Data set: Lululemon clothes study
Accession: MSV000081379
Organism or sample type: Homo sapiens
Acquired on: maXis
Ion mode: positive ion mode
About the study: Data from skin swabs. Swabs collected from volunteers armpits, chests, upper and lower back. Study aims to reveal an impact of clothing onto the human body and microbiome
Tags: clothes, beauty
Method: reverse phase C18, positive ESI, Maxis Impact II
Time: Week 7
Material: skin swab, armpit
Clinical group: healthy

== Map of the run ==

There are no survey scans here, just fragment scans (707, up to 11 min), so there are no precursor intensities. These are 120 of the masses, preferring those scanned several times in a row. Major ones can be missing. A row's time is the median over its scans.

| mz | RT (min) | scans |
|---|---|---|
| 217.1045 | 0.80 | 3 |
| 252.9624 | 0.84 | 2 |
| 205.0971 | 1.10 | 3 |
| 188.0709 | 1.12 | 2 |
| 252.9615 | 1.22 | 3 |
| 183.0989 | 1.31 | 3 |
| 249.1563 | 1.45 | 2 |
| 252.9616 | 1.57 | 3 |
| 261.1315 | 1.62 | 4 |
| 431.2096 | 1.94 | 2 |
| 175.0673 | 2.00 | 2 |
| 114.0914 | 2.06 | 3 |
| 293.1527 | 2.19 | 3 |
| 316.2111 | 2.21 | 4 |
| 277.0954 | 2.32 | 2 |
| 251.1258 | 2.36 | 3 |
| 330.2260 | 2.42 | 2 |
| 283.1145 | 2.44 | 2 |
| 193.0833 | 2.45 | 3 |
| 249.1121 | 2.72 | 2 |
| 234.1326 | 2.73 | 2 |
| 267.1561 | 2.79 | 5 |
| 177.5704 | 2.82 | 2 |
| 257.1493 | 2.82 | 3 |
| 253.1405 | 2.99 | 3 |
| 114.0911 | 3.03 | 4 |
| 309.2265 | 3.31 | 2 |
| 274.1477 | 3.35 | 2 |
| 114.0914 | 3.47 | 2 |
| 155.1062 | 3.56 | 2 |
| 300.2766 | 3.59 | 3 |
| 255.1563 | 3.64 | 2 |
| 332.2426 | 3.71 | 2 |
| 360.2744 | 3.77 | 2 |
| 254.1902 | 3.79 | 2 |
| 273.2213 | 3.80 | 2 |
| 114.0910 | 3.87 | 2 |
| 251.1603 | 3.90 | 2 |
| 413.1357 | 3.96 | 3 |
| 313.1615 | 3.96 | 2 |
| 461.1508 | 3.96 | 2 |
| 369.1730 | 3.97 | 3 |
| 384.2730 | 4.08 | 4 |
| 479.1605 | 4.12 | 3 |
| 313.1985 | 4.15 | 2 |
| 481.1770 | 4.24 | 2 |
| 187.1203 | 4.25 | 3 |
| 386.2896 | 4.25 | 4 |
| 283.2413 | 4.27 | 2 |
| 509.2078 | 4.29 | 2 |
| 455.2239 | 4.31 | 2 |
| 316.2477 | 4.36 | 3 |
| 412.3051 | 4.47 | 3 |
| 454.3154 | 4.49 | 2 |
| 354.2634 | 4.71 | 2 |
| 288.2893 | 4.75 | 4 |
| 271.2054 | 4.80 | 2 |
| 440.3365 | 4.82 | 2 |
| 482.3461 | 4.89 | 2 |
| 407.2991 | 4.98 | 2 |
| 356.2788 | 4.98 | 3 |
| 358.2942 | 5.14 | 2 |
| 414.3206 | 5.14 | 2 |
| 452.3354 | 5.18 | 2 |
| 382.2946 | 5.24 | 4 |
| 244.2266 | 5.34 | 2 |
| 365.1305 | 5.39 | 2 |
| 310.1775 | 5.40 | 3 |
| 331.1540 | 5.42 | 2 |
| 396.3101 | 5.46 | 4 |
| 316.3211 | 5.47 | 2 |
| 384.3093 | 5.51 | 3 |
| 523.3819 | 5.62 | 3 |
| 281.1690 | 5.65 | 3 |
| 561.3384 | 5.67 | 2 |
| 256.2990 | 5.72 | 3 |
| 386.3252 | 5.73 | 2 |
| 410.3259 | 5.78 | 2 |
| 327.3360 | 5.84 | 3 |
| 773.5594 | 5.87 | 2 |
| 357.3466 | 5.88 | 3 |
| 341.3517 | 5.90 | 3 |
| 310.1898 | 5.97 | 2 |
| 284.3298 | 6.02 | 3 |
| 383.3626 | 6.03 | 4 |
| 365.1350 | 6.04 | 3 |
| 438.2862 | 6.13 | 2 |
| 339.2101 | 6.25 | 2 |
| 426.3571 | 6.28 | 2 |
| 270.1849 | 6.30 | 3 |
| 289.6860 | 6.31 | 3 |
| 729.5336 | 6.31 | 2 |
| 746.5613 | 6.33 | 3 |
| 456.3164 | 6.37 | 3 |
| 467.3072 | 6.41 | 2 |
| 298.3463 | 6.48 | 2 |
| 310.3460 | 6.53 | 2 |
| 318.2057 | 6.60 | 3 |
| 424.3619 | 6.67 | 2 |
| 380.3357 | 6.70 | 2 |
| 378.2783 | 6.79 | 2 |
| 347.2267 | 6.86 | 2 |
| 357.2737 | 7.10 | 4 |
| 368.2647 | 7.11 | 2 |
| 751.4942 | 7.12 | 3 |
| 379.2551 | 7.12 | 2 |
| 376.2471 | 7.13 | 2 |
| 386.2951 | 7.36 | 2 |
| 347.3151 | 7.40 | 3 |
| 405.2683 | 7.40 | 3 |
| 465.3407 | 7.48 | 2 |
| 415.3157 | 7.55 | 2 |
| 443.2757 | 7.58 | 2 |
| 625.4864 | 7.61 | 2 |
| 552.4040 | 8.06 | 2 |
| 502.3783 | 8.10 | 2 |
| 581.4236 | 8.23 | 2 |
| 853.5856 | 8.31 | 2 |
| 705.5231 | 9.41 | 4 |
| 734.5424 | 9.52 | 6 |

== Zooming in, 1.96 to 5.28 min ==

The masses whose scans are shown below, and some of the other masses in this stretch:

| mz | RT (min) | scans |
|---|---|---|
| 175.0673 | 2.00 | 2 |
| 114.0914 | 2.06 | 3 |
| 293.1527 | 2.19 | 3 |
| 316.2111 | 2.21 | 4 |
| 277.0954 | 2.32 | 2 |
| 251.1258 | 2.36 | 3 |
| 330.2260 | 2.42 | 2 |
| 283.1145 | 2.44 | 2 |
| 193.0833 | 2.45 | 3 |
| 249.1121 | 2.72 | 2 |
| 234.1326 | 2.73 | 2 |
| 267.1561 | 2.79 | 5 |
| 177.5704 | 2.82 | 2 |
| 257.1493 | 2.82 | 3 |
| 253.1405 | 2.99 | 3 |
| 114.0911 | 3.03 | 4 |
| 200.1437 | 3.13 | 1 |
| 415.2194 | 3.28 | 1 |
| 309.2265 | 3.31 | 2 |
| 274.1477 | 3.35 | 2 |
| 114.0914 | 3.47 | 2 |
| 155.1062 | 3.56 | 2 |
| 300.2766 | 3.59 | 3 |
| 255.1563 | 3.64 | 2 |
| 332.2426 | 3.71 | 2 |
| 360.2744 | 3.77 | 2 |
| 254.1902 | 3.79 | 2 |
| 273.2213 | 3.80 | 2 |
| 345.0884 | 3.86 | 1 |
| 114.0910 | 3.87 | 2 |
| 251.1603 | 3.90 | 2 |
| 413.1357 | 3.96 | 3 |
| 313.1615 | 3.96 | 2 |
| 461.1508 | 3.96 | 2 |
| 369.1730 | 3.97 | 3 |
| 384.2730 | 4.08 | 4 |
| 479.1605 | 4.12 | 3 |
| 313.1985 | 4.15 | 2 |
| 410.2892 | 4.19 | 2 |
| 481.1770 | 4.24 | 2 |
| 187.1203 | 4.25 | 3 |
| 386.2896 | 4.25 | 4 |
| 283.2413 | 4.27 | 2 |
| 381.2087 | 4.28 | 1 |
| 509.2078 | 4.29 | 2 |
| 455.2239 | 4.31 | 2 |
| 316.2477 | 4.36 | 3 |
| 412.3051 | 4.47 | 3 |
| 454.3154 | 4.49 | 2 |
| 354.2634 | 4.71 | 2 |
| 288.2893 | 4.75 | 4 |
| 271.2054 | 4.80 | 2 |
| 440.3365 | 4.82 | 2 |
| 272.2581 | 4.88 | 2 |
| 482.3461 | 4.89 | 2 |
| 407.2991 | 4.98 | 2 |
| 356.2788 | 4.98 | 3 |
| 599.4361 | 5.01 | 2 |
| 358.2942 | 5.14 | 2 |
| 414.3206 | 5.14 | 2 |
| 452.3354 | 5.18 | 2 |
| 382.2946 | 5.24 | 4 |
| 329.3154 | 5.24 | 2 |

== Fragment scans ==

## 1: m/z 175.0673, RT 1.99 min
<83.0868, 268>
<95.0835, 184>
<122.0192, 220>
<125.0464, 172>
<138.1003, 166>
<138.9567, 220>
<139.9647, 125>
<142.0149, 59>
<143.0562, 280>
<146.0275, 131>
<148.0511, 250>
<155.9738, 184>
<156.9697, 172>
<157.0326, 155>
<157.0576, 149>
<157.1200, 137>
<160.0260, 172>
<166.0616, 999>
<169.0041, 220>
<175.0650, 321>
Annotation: Precursor loses H2O to 157.0576. No formula scored well. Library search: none.

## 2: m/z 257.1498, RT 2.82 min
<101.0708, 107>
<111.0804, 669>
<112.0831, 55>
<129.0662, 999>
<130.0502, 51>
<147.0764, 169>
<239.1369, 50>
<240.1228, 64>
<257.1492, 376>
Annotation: The ion is C12H21N2O4+. Class: Carboxylic acids and derivatives.
Peak assignments: 101.0708 C4H9N2O+; 111.0804 C7H11O+; 129.0662 C5H9N2O2+; 130.0502 C5H8NO3+; 147.0764 C5H11N2O3+; 239.1369 C12H19N2O3+ (H2O lost); 240.1228 C12H18NO4+ (NH3 lost); 257.1492 C12H21N2O4+ (precursor)

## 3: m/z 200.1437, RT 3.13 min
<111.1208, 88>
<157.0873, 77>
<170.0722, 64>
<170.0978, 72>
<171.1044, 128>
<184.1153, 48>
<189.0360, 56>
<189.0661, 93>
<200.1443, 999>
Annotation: Best ion formula, uncertain: C14H18N+.

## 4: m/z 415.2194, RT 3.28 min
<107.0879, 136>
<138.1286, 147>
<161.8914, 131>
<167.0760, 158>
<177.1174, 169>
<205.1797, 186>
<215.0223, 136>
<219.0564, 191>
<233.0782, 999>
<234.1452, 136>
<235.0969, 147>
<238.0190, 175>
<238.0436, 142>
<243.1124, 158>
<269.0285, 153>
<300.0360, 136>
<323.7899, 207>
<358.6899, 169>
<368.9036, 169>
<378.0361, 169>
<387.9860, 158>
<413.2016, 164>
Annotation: Fragments with one fitting formula: 138.1286 C9H16N+. No formula scored well. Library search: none.

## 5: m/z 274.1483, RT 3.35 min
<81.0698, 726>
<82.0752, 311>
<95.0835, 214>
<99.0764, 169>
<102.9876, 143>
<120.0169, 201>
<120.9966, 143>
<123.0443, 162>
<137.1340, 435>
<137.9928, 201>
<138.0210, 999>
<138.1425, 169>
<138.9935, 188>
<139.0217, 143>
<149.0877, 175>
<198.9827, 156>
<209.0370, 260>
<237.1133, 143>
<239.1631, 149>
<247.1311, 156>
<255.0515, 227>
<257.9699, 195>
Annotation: Ion C13H24NO3S+, likely [M+H]+ of C13H23NO3S; structure open. A better scan would help confirm this.
Peak assignments: 81.0698 C6H9+; 120.9966 C3H5O3S+; 123.0443 C7H7O2+; 137.1340 C10H17+; 138.0210 C3H8NO3S+
Chance of each structure for C13H23NO3S [M+H]+: CC1(C)C2CCC1(C)C(NC(=O)CS(C)(=O)=O)C2 (in silico) 0.13; none of these 0.87

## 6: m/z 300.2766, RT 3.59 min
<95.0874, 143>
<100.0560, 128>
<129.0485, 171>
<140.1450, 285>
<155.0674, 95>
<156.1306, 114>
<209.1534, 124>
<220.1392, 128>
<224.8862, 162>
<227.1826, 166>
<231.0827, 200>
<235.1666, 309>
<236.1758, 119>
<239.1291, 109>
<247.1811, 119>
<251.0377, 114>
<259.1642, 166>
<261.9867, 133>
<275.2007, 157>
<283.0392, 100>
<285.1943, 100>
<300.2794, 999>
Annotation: Fragments with one fitting formula: 140.1450 C9H18N+, 95.0874 C7H11+. No formula scored well. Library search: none.

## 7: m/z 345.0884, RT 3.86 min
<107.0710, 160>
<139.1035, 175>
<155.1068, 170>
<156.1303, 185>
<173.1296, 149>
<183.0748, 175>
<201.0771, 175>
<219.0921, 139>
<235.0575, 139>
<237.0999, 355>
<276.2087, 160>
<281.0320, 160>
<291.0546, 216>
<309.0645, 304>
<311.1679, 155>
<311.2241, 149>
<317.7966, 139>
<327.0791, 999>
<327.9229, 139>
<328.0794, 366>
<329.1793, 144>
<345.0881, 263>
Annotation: Precursor loses H2O to 327.0791, 3 H2O to 291.0546. No formula scored well. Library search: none.

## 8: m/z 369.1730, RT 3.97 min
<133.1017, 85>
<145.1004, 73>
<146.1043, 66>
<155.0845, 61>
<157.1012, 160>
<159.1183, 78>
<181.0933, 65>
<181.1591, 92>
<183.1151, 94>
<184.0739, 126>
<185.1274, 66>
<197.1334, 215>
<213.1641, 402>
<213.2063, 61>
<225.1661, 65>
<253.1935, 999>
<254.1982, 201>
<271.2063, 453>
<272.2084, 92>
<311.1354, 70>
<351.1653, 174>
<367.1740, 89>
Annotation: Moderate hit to dehydroepiandrosterone sulfate, CC12CCC3C(CC=C4CC(OS(=O)(=O)O)CCC43C)C1CCC2=O; C19H28O5S as [M+H]+. The formula is firmer than the structure. (Lipids and lipid-like molecules > Steroids and steroid derivatives).
Peak assignments: 133.1017 C10H13+; 145.1004 C11H13+; 155.0845 C12H11+; 157.1012 C12H13+; 159.1183 C12H15+; 183.1151 C14H15+; 197.1334 C15H17+; 213.1641 C16H21+; 271.2063 C19H27O+ (H2O4S lost); 351.1653 C19H27O4S+ (H2O lost)

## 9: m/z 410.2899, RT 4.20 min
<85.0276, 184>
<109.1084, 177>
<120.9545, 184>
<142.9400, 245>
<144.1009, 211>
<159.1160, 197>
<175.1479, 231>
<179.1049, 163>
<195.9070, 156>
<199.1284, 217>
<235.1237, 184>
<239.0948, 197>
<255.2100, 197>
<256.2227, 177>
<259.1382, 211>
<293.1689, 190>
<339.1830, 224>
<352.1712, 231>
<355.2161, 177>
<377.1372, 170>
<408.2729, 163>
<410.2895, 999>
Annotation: CAR 16:3;O, C23H39NO5, [M+H]+; acylcarnitine by its class-specific fragments.
Peak assignments: 85.0276 C4H5O2+; 144.1009 C7H14NO2+; 159.1160 C12H15+; 175.1479 C13H19+; 179.1049 C11H15O2+; 410.2895 C23H40NO5+ (precursor)

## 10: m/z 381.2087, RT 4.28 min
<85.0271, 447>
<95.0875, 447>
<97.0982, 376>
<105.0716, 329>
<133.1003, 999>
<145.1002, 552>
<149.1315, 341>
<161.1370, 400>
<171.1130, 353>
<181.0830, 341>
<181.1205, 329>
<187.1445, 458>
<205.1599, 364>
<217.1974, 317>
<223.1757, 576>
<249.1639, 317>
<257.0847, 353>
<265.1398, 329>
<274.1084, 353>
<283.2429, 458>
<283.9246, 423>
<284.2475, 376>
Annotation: Precursor loses C5H8O4 to 249.1639. Fragments with one fitting formula: 95.0875 C7H11+. No formula scored well. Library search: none.

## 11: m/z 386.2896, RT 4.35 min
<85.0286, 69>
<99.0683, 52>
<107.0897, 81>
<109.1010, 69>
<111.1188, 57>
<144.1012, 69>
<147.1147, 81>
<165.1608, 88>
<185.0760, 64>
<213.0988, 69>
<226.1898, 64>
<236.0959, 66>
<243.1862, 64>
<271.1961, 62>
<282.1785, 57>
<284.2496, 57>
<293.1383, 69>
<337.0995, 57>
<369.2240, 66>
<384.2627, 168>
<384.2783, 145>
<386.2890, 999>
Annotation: [M+H]+ of CAR 14:1;O, C21H39NO5 (rule-based lipid annotation).
Peak assignments: 85.0286 C4H5O2+; 109.1010 C8H13+; 111.1188 C8H15+; 144.1012 C7H14NO2+; 386.2890 C21H40NO5+ (precursor)

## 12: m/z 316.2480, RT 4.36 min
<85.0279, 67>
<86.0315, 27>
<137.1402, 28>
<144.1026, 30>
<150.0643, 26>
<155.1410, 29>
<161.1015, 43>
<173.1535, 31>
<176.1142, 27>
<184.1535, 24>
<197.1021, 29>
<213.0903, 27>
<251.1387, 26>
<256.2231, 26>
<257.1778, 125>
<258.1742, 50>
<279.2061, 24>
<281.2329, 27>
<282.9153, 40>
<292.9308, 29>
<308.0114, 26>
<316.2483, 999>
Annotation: CAR 10:0, C17H33NO4, [M+H]+; acylcarnitine by its class-specific fragments. Branching and the place of the chain on the backbone are not determined.
Peak assignments: 85.0279 C4H5O2+; 144.1026 C7H14NO2+; 173.1535 C10H21O2+; 257.1778 C14H25O4+ (C3H9N lost); 316.2483 C17H34NO4+ (precursor)

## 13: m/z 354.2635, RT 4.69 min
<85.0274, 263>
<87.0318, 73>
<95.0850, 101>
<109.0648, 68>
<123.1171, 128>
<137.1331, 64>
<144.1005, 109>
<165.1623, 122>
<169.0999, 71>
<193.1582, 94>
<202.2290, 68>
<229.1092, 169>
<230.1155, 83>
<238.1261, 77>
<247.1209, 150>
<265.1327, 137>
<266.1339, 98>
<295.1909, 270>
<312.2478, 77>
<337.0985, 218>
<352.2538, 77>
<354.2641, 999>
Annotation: Fragments are those of a acylcarnitine. Mass fits CAR 13:2, C20H35NO4, as [M+H]+.
Peak assignments: 85.0274 C4H5O2+; 95.0850 C7H11+; 109.0648 C7H9O+; 123.1171 C9H15+; 137.1331 C10H17+; 144.1005 C7H14NO2+; 165.1623 C12H21+; 169.0999 C13H13+; 193.1582 C13H21O+; 295.1909 C17H27O4+ (C3H9N lost); 354.2641 C20H36NO4+ (precursor)

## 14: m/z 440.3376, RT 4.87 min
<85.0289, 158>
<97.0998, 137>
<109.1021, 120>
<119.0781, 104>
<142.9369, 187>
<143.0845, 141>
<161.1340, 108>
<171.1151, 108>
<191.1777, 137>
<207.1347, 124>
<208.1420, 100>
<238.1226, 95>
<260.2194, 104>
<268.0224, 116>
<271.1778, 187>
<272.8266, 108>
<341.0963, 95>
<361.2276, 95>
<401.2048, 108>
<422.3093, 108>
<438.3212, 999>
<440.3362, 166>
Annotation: Ranked ion formulas (unconfirmed): C25H46NO5+ 0.59. If C25H46NO5+: peaks explained: 260.2194 C14H30NO3+, 191.1777 C14H23+, 171.1151 C13H15+, 161.1340 C12H17+, 143.0845 C11H11+, 109.1021 C8H13+, 97.0998 C7H13+, 85.0289 C4H5O2+. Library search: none.

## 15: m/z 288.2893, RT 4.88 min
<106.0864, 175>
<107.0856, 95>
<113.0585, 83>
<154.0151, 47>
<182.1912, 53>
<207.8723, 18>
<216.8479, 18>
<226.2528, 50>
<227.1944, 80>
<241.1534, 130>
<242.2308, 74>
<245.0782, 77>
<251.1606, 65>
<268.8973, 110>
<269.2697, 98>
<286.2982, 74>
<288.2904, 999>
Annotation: Best ion formula, uncertain: C17H38NO2+.

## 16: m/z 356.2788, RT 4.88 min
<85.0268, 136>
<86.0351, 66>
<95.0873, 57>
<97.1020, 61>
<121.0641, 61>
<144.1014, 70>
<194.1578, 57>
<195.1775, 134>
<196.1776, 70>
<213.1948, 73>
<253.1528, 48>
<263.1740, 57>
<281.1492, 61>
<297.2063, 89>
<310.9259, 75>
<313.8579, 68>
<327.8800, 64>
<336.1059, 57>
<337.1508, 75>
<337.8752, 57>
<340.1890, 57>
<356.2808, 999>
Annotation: Best ion formula, uncertain: C20H38NO4+.

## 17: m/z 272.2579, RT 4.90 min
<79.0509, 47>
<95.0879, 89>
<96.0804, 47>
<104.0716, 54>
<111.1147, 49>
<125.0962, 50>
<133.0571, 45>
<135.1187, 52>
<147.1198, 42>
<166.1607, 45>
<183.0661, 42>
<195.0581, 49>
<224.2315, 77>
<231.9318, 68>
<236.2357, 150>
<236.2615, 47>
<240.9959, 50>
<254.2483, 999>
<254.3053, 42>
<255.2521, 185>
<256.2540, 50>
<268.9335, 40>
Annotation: Ion C16H34NO2+, likely [M+H]+ of C16H33NO2; structure open. A better scan would help confirm this.
Peak assignments: 96.0804 C6H10N+; 104.0716 C4H10NO2+; 125.0962 C8H13O+; 135.1187 C10H15+; 236.2357 C16H30N+ (2 H2O lost); 254.2483 C16H32NO+ (H2O lost)

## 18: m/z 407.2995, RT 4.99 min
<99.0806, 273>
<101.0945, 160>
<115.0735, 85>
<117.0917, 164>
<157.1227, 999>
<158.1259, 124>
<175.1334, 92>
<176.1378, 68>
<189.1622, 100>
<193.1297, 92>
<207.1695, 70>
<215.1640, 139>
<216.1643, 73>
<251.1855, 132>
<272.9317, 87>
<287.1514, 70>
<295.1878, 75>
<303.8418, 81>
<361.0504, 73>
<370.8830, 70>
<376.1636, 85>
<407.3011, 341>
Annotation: Ion C21H43O7+, likely [M+H]+ of C21H42O7; structure open. Class: Organooxygen compounds. A better scan would help confirm this.
Peak assignments: 99.0806 C6H11O+; 101.0945 C6H13O+; 115.0735 C6H11O2+; 117.0917 C6H13O2+; 157.1227 C9H17O2+; 175.1334 C9H19O3+; 189.1622 C14H21+; 215.1640 C12H23O3+; 251.1855 C12H27O5+; 407.3011 C21H43O7+ (precursor)
Chance of each structure for C21H42O7 [M+H]+: C=CCOCC(C)OCC(C)OCC(C)OCC(C)OCC(C)OCC(C)O 0.41; none of these 0.59

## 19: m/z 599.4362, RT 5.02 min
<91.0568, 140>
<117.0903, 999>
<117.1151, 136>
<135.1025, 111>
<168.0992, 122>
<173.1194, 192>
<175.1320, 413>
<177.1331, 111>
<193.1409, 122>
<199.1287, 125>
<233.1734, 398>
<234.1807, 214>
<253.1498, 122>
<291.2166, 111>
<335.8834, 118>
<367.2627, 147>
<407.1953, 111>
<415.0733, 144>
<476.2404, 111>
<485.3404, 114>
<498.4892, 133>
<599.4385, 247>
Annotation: Tentatively PPG (10), CC(O)COC(C)COC(C)COC(C)COC(C)COC(C)COC(C)COC(C)COC(C)COC(C)CO (C30H62O11, [M+H]+).

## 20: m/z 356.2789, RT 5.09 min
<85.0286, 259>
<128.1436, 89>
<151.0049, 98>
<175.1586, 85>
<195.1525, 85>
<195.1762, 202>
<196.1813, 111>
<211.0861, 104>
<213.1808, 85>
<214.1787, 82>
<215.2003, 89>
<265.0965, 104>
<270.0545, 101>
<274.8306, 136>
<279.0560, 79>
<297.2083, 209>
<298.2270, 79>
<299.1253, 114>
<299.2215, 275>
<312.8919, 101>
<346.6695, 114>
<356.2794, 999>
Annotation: Tentatively the lipid CAR 13:1 (C20H38NO4, [M]+).

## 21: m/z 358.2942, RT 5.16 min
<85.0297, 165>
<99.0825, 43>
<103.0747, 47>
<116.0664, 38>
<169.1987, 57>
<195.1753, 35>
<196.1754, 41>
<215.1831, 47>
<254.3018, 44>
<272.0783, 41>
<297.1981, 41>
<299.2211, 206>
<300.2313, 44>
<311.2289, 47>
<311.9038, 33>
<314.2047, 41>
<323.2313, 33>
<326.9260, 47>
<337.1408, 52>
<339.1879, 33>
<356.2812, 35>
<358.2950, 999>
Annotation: Best ion formula, uncertain: C20H40NO4+.

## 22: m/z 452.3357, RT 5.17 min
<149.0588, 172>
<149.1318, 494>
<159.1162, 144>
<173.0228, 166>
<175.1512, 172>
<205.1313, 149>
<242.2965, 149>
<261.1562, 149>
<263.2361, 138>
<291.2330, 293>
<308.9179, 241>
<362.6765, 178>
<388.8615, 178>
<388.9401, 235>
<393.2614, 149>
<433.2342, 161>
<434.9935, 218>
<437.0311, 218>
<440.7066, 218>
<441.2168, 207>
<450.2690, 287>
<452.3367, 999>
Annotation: Best ion formula, uncertain: C26H46NO5+. A better scan would help confirm this. Much of the strong signal is not assigned to this ion.

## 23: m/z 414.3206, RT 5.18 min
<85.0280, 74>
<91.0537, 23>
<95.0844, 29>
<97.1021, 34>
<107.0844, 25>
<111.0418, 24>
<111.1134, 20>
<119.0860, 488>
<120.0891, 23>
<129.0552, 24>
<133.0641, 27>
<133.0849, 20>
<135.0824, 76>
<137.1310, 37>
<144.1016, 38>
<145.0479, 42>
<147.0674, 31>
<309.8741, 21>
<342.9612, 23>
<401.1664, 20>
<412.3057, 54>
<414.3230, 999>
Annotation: Best ion formula, uncertain: C23H44NO5+.
Peak assignments: 85.0280 C4H5O2+; 91.0537 C7H7+; 95.0844 C7H11+; 97.1021 C7H13+; 107.0844 C8H11+; 119.0860 C9H11+; 129.0552 C6H9O3+; 133.0641 C9H9O+; 135.0824 C9H11O+; 137.1310 C10H17+; 144.1016 C7H14NO2+; 145.0479 C6H9O4+; 414.3230 C23H44NO5+ (precursor)

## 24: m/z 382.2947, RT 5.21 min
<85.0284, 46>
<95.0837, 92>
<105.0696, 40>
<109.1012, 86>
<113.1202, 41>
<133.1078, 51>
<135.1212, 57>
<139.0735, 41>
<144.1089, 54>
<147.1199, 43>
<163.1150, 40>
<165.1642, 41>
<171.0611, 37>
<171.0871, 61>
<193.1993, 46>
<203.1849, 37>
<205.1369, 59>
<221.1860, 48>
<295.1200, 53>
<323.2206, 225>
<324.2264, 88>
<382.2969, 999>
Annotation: Best ion formula, uncertain: C22H40NO4+.

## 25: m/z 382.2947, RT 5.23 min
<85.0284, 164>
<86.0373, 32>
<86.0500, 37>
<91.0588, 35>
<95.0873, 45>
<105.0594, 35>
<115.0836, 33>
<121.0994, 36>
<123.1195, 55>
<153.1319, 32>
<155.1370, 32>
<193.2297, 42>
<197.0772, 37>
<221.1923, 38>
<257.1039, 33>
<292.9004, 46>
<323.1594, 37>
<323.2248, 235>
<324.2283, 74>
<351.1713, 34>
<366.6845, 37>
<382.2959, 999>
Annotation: Best ion formula, uncertain: C22H40NO4+.

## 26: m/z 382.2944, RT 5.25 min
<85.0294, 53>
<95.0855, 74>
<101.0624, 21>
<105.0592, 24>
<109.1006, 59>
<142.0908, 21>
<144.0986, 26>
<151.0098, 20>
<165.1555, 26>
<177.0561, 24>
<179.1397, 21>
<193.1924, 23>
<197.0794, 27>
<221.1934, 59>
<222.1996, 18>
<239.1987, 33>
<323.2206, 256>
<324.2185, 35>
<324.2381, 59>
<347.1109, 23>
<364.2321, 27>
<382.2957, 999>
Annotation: Best ion formula, uncertain: C22H40NO4+. Class: Fatty Acyls.
Peak assignments: 85.0294 C4H5O2+; 95.0855 C7H11+; 109.1006 C8H13+; 177.0561 C10H9O3+; 197.0794 C10H13O4+; 239.1987 C15H27O2+; 323.2206 C19H31O4+ (C3H9N lost); 324.2185 C18H30NO4+ (C4H10 lost); 382.2957 C22H40NO4+ (precursor)

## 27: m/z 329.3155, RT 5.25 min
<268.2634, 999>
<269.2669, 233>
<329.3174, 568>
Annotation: Ion C19H41N2O2+, likely [M+H]+ of C19H40N2O2; structure open. A better scan would help confirm this.
Peak assignments: 268.2634 C17H34NO+ (C2H7NO lost); 329.3174 C19H41N2O2+ (precursor)
Chance of each structure for C19H40N2O2 [M+H]+: N,N-dimethyl-3-(tetradecanoylamino)propan-1-amine oxide, CCCCCCCCCCCCCC(=O)NCCC[N+](C)(C)[O-] 0.33; 6-(2-hydroxyethylamino)-N-undecylhexanamide, CCCCCCCCCCCNC(=O)CCCCCNCCO 0.03; none of these 0.64

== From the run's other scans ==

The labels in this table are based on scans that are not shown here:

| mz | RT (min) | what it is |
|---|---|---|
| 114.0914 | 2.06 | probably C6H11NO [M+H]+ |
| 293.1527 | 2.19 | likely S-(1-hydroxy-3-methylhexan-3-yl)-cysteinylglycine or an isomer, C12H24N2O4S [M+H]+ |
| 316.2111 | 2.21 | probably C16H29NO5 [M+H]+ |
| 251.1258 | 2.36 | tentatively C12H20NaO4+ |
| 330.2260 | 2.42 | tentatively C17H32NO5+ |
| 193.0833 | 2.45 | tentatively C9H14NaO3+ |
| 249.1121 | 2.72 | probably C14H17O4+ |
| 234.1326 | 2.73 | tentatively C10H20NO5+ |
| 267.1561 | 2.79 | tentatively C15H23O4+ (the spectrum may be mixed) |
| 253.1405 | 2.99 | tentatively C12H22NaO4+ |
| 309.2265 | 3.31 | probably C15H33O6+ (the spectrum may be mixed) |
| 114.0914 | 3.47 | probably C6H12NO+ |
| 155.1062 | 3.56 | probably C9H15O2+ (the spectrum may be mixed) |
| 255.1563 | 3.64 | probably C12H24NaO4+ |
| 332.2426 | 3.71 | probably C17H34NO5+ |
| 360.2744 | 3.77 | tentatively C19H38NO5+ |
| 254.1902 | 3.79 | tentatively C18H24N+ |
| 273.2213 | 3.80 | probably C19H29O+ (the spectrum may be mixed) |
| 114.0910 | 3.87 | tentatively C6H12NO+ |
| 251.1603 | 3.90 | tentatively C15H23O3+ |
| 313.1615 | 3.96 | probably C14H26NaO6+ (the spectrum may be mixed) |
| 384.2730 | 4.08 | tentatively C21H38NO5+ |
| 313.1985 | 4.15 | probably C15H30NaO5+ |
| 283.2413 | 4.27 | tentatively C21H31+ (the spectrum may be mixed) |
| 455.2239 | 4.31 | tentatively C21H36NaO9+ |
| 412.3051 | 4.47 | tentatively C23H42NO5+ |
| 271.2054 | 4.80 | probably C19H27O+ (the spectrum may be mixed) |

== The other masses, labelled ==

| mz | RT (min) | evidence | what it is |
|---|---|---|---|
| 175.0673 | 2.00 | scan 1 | unlabelled |
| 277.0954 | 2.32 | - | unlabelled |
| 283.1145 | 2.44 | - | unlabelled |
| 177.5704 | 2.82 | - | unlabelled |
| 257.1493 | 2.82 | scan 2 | C12H21N2O4+ |
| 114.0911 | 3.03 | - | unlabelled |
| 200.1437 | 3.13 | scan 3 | tentatively C14H18N+ |
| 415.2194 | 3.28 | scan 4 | unlabelled |
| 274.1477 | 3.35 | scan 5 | probably C13H23NO3S [M+H]+ |
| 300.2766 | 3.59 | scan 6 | unlabelled |
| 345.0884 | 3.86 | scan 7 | unlabelled |
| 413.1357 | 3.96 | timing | probably [M+2Na-H]+ of the molecule that gives 369.1730 (tentatively dehydroepiandrosterone sulfate or an isomer) |
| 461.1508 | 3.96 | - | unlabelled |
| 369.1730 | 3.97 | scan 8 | tentatively dehydroepiandrosterone sulfate or an isomer, C19H28O5S [M+H]+ |
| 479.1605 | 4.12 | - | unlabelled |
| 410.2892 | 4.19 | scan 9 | CAR 16:3;O, C23H39NO5 [M+H]+ |
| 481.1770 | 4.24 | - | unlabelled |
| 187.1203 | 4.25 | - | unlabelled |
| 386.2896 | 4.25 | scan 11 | CAR 14:1;O, C21H39NO5 [M+H]+ |
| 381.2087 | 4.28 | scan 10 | unlabelled |
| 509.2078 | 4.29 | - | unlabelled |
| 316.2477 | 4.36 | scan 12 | CAR 10:0, C17H33NO4 [M+H]+ |
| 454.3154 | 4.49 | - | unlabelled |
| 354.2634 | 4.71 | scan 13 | CAR 13:2, C20H35NO4 [M+H]+ |
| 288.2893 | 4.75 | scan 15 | tentatively C17H38NO2+ |
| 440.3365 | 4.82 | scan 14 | unlabelled |
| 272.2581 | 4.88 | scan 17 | probably C16H33NO2 [M+H]+ |
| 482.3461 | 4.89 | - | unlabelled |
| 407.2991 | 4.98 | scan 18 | probably C21H42O7 [M+H]+ |
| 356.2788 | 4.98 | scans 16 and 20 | tentatively CAR 13:1, C20H38NO4 [M]+ |
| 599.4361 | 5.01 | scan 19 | tentatively PPG (10), C30H62O11 [M+H]+, usually a lab contaminant |
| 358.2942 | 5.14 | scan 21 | tentatively C20H40NO4+ |
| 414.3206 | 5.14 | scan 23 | tentatively C23H44NO5+ |
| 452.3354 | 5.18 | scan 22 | tentatively C26H46NO5+ (the spectrum may be mixed) |
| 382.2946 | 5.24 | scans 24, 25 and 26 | tentatively C22H40NO4+ |
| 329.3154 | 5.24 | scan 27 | probably C19H40N2O2 [M+H]+ |

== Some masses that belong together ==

- At 3.97 min, 2 masses probably come from one molecule, tentatively dehydroepiandrosterone sulfate or an isomer (C19H28O5S): 369.1730 [M+H]+ and 413.1357 [M+2Na-H]+.